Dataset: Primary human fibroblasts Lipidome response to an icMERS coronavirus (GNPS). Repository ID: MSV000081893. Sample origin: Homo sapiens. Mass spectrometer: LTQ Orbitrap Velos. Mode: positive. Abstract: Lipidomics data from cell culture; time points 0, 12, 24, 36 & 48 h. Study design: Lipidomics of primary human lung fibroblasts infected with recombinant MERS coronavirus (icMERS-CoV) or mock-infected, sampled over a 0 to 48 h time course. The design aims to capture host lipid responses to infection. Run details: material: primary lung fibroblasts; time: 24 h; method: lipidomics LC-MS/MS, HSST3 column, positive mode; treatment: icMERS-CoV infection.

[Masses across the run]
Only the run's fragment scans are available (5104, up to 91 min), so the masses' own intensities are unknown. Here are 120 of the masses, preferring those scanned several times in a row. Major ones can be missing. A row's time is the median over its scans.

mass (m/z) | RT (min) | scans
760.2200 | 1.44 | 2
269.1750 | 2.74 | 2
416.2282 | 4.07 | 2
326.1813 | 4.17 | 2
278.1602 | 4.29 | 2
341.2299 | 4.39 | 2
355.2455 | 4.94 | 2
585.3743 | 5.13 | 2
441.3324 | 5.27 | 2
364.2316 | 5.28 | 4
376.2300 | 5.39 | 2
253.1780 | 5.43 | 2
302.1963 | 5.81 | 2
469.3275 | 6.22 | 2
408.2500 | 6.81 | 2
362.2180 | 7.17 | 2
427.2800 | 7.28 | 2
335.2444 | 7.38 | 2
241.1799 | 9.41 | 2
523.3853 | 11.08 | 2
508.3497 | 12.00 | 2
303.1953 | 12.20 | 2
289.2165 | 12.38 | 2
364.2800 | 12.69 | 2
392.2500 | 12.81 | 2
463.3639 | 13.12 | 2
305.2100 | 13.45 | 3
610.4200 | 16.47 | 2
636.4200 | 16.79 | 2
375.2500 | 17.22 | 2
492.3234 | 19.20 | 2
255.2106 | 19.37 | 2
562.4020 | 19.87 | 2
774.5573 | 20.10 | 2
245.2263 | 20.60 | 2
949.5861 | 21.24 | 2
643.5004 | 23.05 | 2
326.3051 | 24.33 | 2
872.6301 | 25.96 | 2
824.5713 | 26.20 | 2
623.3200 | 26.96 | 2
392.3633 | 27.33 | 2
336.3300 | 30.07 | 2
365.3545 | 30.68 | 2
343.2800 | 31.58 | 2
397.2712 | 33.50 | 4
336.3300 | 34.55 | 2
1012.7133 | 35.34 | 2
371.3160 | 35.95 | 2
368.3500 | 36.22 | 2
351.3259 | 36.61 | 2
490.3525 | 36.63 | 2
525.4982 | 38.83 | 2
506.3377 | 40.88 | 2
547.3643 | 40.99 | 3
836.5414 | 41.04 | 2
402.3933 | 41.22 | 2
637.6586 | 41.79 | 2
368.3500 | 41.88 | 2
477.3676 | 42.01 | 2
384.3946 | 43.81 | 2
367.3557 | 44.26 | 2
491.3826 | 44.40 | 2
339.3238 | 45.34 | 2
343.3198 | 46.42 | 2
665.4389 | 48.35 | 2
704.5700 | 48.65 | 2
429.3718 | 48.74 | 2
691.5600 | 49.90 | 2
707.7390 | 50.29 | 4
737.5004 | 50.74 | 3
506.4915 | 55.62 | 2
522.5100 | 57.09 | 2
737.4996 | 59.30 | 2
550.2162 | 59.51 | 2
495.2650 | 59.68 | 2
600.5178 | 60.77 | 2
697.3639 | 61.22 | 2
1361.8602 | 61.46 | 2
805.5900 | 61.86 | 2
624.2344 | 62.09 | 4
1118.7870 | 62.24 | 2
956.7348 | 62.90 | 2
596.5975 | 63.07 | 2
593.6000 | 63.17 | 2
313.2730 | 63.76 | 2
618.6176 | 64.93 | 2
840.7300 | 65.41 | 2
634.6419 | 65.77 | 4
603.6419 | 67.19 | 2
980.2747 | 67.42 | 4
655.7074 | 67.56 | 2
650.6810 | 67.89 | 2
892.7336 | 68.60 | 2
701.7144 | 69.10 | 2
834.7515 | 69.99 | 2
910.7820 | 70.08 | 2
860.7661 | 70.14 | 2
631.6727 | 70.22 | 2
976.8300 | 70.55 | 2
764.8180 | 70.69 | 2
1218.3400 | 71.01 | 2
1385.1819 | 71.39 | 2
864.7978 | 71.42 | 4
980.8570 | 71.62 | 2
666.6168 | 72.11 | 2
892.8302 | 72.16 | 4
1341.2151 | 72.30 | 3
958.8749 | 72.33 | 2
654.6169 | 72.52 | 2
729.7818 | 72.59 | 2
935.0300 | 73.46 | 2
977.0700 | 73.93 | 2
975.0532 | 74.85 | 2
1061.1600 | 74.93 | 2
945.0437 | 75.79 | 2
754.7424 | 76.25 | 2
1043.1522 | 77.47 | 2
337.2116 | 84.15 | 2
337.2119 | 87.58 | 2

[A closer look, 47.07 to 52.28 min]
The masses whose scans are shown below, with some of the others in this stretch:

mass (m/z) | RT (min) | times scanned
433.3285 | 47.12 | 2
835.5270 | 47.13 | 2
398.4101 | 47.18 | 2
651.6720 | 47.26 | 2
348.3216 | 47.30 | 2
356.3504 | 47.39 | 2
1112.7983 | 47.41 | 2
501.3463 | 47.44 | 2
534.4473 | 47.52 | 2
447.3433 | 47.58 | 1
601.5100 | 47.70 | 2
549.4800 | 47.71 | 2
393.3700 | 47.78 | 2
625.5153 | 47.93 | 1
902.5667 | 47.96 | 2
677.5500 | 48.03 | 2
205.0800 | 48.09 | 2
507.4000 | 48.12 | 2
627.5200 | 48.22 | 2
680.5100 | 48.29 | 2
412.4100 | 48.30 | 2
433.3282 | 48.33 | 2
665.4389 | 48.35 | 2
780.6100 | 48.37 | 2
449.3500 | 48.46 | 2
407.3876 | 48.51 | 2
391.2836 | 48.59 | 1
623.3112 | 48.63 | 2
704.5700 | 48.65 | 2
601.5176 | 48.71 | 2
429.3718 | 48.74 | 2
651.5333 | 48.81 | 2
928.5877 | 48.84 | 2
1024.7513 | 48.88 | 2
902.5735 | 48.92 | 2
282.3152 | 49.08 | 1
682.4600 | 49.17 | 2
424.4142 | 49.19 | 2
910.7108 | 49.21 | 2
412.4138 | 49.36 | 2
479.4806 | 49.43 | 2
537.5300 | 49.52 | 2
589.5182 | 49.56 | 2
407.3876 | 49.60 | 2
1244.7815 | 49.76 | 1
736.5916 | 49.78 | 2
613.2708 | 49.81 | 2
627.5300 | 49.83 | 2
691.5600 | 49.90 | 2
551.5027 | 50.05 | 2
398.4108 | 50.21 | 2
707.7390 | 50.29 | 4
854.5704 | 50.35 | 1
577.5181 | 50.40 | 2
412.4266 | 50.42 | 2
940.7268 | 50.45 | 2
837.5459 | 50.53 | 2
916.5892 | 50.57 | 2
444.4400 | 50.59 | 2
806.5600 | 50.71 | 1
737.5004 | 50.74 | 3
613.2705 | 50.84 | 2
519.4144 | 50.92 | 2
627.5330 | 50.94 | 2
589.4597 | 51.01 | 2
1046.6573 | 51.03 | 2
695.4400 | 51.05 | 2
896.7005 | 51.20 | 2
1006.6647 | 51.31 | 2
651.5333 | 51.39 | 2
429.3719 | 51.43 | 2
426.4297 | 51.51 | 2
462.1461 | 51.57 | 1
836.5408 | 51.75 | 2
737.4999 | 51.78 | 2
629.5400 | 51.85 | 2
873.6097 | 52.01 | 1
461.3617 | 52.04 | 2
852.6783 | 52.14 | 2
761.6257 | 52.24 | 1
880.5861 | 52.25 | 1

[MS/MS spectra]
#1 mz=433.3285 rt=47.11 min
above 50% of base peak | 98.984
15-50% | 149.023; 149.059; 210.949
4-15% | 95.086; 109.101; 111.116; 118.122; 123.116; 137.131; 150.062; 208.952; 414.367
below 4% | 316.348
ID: Tentative composition C27H45O4+. Some main peaks are unassigned, so the spectrum may be mixed.

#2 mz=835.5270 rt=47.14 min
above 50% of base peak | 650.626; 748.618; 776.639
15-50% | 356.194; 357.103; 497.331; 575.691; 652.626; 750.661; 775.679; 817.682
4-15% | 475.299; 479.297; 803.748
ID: Tentative composition C43H80O13P+. This ion alone may not settle the call. Some main peaks are unassigned, so the spectrum may be mixed.

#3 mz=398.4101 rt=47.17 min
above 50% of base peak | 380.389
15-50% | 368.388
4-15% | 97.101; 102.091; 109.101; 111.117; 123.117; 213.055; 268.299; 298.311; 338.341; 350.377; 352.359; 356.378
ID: Small ions: 123.117 C9H15+, 109.101 C8H13+, 97.101 C7H13+.

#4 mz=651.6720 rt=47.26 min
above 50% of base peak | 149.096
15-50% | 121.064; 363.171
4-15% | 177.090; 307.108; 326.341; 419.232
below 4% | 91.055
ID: Tentative composition C42H87N2O2+.
Annotated peaks:
m/z 121.064 C8H9O+
m/z 149.096 C10H13O+
m/z 326.341 C21H44NO+

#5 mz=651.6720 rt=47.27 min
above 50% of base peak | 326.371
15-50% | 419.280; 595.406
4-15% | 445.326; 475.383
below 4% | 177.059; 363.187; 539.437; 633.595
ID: Tentative composition C42H87N2O2+. A better scan would help confirm this. Some main peaks are unassigned, so the spectrum may be mixed.

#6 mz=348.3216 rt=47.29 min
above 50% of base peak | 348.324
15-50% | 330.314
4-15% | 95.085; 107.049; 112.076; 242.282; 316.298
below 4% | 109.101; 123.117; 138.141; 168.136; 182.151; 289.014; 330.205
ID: Small ions: 123.117 C9H15+, 109.101 C8H13+, 95.085 C7H11+.

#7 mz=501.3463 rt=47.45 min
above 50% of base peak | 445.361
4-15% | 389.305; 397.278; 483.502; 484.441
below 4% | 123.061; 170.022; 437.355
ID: C31H50O3P+; most likely C31H49O3P as [M+H]+. No structure assigned. Class: Benzene and substituted derivatives. A better scan would help confirm this.

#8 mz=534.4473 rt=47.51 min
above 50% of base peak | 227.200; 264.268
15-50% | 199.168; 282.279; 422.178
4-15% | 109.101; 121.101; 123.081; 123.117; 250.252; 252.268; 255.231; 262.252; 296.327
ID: Tentative composition C33H60NO4+.
Annotated peaks:
m/z 109.101 C8H13+
m/z 121.101 C9H13+
m/z 123.081 C8H11O+
m/z 123.117 C9H15+
m/z 199.168 C12H23O2+
m/z 227.200 C14H27O2+
m/z 250.252 C17H32N+
m/z 252.268 C17H34N+
m/z 255.231 C16H31O2+
m/z 262.252 C18H32N+
m/z 264.268 C18H34N+
m/z 282.279 C18H36NO+

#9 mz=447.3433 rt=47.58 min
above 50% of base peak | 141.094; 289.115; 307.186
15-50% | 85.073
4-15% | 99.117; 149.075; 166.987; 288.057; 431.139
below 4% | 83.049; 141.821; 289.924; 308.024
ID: Tentative composition C28H47O4+. A better scan would help confirm this. Some main peaks are unassigned, so the spectrum may be mixed.

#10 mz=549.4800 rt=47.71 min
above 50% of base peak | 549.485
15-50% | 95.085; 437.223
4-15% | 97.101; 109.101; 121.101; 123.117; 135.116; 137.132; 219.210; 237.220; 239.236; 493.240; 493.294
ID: Small ions: 137.132 C10H17+, 135.116 C10H15+, 123.117 C9H15+, 121.101 C9H13+, 109.101 C8H13+, 97.101 C7H13+, 95.085 C7H11+.

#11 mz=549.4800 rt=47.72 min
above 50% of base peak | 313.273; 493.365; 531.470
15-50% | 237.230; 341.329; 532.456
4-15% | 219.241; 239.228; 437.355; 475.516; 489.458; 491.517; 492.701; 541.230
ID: Losses from the precursor: NH3 to 532.456, H2O to 531.470, C2H4O2 to 489.458.

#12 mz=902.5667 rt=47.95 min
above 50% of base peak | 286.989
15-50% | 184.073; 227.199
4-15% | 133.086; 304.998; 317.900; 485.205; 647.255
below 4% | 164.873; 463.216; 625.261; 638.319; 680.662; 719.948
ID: Tentative composition C47H85NO13P+. This ion alone may not settle the call.
Annotated peaks:
m/z 184.073 C5H15NO4P+
m/z 227.199 C14H27O2+

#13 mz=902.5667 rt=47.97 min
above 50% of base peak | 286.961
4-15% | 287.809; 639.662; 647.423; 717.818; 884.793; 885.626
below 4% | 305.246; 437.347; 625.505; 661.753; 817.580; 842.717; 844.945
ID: Tentative composition C47H85NO13P+. This ion alone may not settle the call.

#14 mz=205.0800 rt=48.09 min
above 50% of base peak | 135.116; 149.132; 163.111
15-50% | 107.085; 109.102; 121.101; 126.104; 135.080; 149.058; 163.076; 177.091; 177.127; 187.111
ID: Not annotated.

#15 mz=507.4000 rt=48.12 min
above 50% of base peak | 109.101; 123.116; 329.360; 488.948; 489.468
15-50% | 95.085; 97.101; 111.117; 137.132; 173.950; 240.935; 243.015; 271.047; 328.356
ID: Small ions: 137.132 C10H17+, 123.116 C9H15+, 111.117 C8H15+, 109.101 C8H13+, 97.101 C7H13+, 95.085 C7H11+.

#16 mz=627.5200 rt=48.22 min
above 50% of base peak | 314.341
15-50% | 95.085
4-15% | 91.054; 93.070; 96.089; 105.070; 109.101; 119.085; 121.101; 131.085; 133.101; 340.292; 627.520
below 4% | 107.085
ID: Small ions: 131.085 C10H11+, 121.101 C9H13+, 119.085 C9H11+, 109.101 C8H13+, 105.070 C8H9+, 95.085 C7H11+, 93.070 C7H9+, 91.054 C7H7+.

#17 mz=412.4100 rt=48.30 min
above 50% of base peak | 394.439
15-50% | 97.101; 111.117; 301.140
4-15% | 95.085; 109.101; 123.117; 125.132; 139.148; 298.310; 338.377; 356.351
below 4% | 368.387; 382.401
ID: Small ions: 139.148 C10H19+, 125.132 C9H17+, 111.117 C8H15+, 97.101 C7H13+, 95.085 C7H11+.

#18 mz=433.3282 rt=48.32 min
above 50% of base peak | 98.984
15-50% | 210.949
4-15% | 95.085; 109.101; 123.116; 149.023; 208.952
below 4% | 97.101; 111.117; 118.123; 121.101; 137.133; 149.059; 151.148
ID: Small ions: 123.116 C9H15+, 109.101 C8H13+.

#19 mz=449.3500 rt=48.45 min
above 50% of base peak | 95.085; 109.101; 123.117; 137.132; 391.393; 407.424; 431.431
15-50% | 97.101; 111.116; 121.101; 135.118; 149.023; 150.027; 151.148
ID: Small ions: 151.148 C11H19+, 137.132 C10H17+, 135.118 C10H15+, 123.117 C9H15+, 121.101 C9H13+, 111.116 C8H15+, 109.101 C8H13+, 97.101 C7H13+, 95.085 C7H11+.

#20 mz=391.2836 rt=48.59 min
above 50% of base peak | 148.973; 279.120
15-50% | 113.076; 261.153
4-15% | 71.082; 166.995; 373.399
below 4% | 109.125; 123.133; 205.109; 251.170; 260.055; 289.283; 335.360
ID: Tentative composition C24H39O4+. A better scan would help confirm this. Some main peaks are unassigned, so the spectrum may be mixed.

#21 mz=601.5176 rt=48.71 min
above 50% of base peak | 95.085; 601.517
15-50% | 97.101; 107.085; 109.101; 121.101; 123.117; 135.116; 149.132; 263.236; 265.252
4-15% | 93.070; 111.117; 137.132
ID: C39H69O4+; most likely C39H70O5 as [M+H-H2O]+. No structure assigned.
Annotated peaks:
m/z 93.070 C7H9+
m/z 95.085 C7H11+
m/z 97.101 C7H13+
m/z 107.085 C8H11+
m/z 109.101 C8H13+
m/z 111.117 C8H15+
m/z 121.101 C9H13+
m/z 123.117 C9H15+
m/z 135.116 C10H15+
m/z 137.132 C10H17+
m/z 149.132 C11H17+
m/z 263.236 C18H31O+
m/z 265.252 C18H33O+
m/z 601.517 C39H69O4+ precursor

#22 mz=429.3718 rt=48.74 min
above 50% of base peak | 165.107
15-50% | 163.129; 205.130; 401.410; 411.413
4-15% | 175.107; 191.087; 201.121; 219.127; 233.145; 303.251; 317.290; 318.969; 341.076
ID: Composition C29H49O2+; not identified further. A better scan would help confirm this. Some main peaks are unassigned, so the spectrum may be mixed.

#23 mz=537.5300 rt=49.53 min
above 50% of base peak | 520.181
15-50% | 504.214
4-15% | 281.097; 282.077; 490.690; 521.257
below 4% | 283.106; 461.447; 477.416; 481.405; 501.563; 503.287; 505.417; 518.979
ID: Tentative composition C34H69N2O2+. A better scan would help confirm this.

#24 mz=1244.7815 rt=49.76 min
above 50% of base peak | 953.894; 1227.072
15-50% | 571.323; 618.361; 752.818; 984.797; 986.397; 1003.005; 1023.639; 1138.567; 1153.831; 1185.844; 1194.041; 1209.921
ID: Tentative composition C60H114N3O23+. This ion alone may not settle the call. Some main peaks are unassigned, so the spectrum may be mixed.

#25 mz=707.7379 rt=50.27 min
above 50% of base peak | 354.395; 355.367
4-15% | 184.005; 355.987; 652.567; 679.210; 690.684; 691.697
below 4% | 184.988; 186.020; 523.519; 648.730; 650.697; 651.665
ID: Tentative formulas, best first: C46H95N2O2+ 0.19.

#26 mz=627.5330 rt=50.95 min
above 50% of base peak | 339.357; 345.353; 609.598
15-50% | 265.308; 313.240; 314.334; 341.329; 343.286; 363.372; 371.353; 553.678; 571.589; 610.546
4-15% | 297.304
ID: Composition C41H71O4+; not identified further. A better scan would help confirm this.

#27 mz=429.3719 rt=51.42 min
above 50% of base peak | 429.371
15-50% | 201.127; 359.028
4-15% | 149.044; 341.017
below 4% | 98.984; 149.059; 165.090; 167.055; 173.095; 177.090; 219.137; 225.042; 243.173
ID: Likely siloxane background ion.

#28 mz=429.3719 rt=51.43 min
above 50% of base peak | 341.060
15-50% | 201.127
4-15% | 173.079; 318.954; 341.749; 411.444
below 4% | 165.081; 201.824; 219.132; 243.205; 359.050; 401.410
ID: Likely siloxane background ion. A better scan would help confirm this.

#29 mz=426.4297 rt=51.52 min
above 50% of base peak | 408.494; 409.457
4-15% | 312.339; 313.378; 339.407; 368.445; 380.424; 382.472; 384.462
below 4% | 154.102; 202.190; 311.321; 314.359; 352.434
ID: Composition C27H56NO2+; not identified further. A better scan would help confirm this. Some main peaks are unassigned, so the spectrum may be mixed.

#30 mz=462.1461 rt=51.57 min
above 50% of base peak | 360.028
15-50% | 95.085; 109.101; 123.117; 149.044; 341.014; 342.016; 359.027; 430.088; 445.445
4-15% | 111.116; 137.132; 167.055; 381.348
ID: Small ions: 137.132 C10H17+, 123.117 C9H15+, 111.116 C8H15+, 109.101 C8H13+, 95.085 C7H11+.

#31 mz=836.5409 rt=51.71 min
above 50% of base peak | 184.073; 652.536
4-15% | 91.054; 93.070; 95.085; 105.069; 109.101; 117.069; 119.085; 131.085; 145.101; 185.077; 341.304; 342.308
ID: Probably PS 40:6, C46H78NO10P, as [M+H]+.
Annotated peaks:
m/z 91.054 C7H7+
m/z 93.070 C7H9+
m/z 95.085 C7H11+
m/z 105.069 C8H9+
m/z 109.101 C8H13+
m/z 117.069 C9H9+
m/z 119.085 C9H11+
m/z 131.085 C10H11+
m/z 145.101 C11H13+
m/z 184.073 C5H15NO4P+
m/z 341.304 C21H41O3+

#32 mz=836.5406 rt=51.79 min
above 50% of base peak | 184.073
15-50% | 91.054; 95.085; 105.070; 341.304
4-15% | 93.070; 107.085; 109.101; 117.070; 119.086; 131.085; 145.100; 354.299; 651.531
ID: C46H79NO10P+; most likely C46H78NO10P as [M+H]+. No structure assigned. Class: Glycerophospholipids.
Annotated peaks:
m/z 91.054 C7H7+
m/z 93.070 C7H9+
m/z 95.085 C7H11+
m/z 105.070 C8H9+
m/z 107.085 C8H11+
m/z 109.101 C8H13+
m/z 117.070 C9H9+
m/z 119.086 C9H11+
m/z 131.085 C10H11+
m/z 145.100 C11H13+
m/z 184.073 C5H15NO4P+
m/z 341.304 C21H41O3+
m/z 354.299 C21H40NO3+

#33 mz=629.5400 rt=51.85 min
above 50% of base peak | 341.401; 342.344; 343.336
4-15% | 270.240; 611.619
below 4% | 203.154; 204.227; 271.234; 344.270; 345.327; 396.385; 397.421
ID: Tentative composition C41H71O4+. What was isolated is the M+2 isotope of that ion.

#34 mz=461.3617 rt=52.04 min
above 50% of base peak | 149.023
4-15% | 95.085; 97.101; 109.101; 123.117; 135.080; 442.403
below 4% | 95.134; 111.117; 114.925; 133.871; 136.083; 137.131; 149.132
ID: C29H49O4+; most likely C29H48O4 as [M+H]+. No structure assigned. Class: Benzene and substituted derivatives.
Annotated peaks:
m/z 95.085 C7H11+
m/z 97.101 C7H13+
m/z 109.101 C8H13+
m/z 123.117 C9H15+
m/z 135.080 C9H11O+
m/z 149.023 C8H5O3+
Possible structures for C29H48O4 [M+H]+ (probability):
0.19 1-O-decyl 2-O-undecyl benzene-1,2-dicarboxylate, CCCCCCCCCCCOC(=O)c1ccccc1C(=O)OCCCCCCCCCC
0.07 2-henicosoxycarbonylbenzoic acid, CCCCCCCCCCCCCCCCCCCCCOC(=O)c1ccccc1C(=O)O
0.03 1-O-decyl 2-O-(9-methyldecyl) benzene-1,2-dicarboxylate, CCCCCCCCCCOC(=O)c1ccccc1C(=O)OCCCCCCCCC(C)C
0.71 other

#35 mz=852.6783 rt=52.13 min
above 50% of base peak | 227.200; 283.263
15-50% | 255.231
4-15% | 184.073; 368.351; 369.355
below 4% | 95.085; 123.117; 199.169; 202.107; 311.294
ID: Tentative composition C46H94NO12+.
Annotated peaks:
m/z 227.200 C14H27O2+
m/z 255.231 C16H31O2+
m/z 283.263 C18H35O2+
m/z 368.351 C23H46NO2+
Possible structures for C46H90O12 [M+NH4]+ (probability):
0.45 CCCCCCCCCCCCCCCC(=O)OCCOCCOCCOCCOCCOCCOCCOCCOCCOC(=O)CCCCCCCCCCC
0.55 other

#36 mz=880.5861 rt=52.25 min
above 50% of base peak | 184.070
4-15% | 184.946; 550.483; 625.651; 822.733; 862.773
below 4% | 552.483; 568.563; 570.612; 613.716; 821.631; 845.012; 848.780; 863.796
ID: Tentative composition C52H83NO8P+.

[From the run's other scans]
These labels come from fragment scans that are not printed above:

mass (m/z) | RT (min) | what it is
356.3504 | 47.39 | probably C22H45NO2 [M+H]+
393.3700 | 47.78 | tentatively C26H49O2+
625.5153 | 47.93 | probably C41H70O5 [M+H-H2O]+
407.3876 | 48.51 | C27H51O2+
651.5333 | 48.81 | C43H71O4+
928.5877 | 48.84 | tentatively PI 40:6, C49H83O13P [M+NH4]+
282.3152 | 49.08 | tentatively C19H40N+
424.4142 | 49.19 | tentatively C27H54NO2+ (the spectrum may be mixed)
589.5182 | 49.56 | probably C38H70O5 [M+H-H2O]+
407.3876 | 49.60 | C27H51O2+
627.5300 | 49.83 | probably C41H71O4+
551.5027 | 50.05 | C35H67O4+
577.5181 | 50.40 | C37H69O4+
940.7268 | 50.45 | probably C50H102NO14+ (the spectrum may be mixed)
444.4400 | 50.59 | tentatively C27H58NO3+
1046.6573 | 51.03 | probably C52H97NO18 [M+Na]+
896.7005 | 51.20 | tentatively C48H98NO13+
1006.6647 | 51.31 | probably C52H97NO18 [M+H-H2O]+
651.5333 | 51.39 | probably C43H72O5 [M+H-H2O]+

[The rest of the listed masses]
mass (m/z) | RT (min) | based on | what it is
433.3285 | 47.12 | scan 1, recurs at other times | tentatively C27H45O4+ (the spectrum may be mixed) (perhaps background, or a peak's tail)
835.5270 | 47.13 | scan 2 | tentatively C43H80O13P+ (the spectrum may be mixed)
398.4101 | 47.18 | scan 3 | unknown
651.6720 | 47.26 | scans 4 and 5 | tentatively C42H87N2O2+
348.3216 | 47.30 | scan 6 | unknown
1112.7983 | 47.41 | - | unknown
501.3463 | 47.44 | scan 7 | probably C31H49O3P [M+H]+
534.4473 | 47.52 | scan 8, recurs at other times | tentatively C33H60NO4+ (perhaps background, or a peak's tail)
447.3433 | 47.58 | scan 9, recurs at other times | tentatively C28H47O4+ (the spectrum may be mixed) (perhaps background, or a peak's tail)
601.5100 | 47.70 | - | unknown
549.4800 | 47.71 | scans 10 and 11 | unknown
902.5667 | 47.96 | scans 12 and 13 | tentatively C47H85NO13P+
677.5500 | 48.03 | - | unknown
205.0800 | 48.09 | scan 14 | unknown
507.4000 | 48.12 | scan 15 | unknown
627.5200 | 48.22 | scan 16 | unknown
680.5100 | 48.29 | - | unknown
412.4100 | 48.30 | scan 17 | unknown
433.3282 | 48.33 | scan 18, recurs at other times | unknown (perhaps background, or a peak's tail)
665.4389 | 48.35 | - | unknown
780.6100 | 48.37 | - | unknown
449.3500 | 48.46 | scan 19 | unknown
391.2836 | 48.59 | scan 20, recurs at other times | tentatively C24H39O4+ (the spectrum may be mixed) (perhaps background, or a peak's tail)
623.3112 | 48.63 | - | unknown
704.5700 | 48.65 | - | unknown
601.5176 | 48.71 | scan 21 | probably C39H70O5 [M+H-H2O]+
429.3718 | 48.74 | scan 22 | probably C29H49O2+ (the spectrum may be mixed)
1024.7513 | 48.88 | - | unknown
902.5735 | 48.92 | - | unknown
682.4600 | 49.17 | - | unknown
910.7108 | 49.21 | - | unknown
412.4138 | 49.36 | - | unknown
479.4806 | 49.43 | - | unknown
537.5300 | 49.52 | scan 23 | tentatively C34H69N2O2+
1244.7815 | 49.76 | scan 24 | tentatively C60H114N3O23+ (the spectrum may be mixed)
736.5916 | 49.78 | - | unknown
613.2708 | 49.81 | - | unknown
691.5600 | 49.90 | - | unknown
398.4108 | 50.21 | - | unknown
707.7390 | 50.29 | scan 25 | unknown
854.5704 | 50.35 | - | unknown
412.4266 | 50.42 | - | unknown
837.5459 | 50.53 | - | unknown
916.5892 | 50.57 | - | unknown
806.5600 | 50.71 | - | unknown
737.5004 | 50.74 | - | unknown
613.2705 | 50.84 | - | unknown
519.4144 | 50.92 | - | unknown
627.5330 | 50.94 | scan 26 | probably C41H71O4+
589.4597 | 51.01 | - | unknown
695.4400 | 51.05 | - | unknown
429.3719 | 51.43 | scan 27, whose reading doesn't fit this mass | unknown
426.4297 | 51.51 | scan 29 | probably C27H56NO2+ (the spectrum may be mixed)
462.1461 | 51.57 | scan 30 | unknown
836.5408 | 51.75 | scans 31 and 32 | likely PS 40:6, C46H78NO10P [M+H]+
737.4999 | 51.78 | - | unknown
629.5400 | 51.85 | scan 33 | perhaps an isotope peak of C41H71O4+
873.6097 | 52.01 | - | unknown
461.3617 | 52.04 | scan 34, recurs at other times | probably C29H48O4 [M+H]+ (perhaps background, or a peak's tail)
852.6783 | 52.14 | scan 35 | tentatively C46H94NO12+
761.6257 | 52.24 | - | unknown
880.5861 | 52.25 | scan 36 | tentatively C52H83NO8P+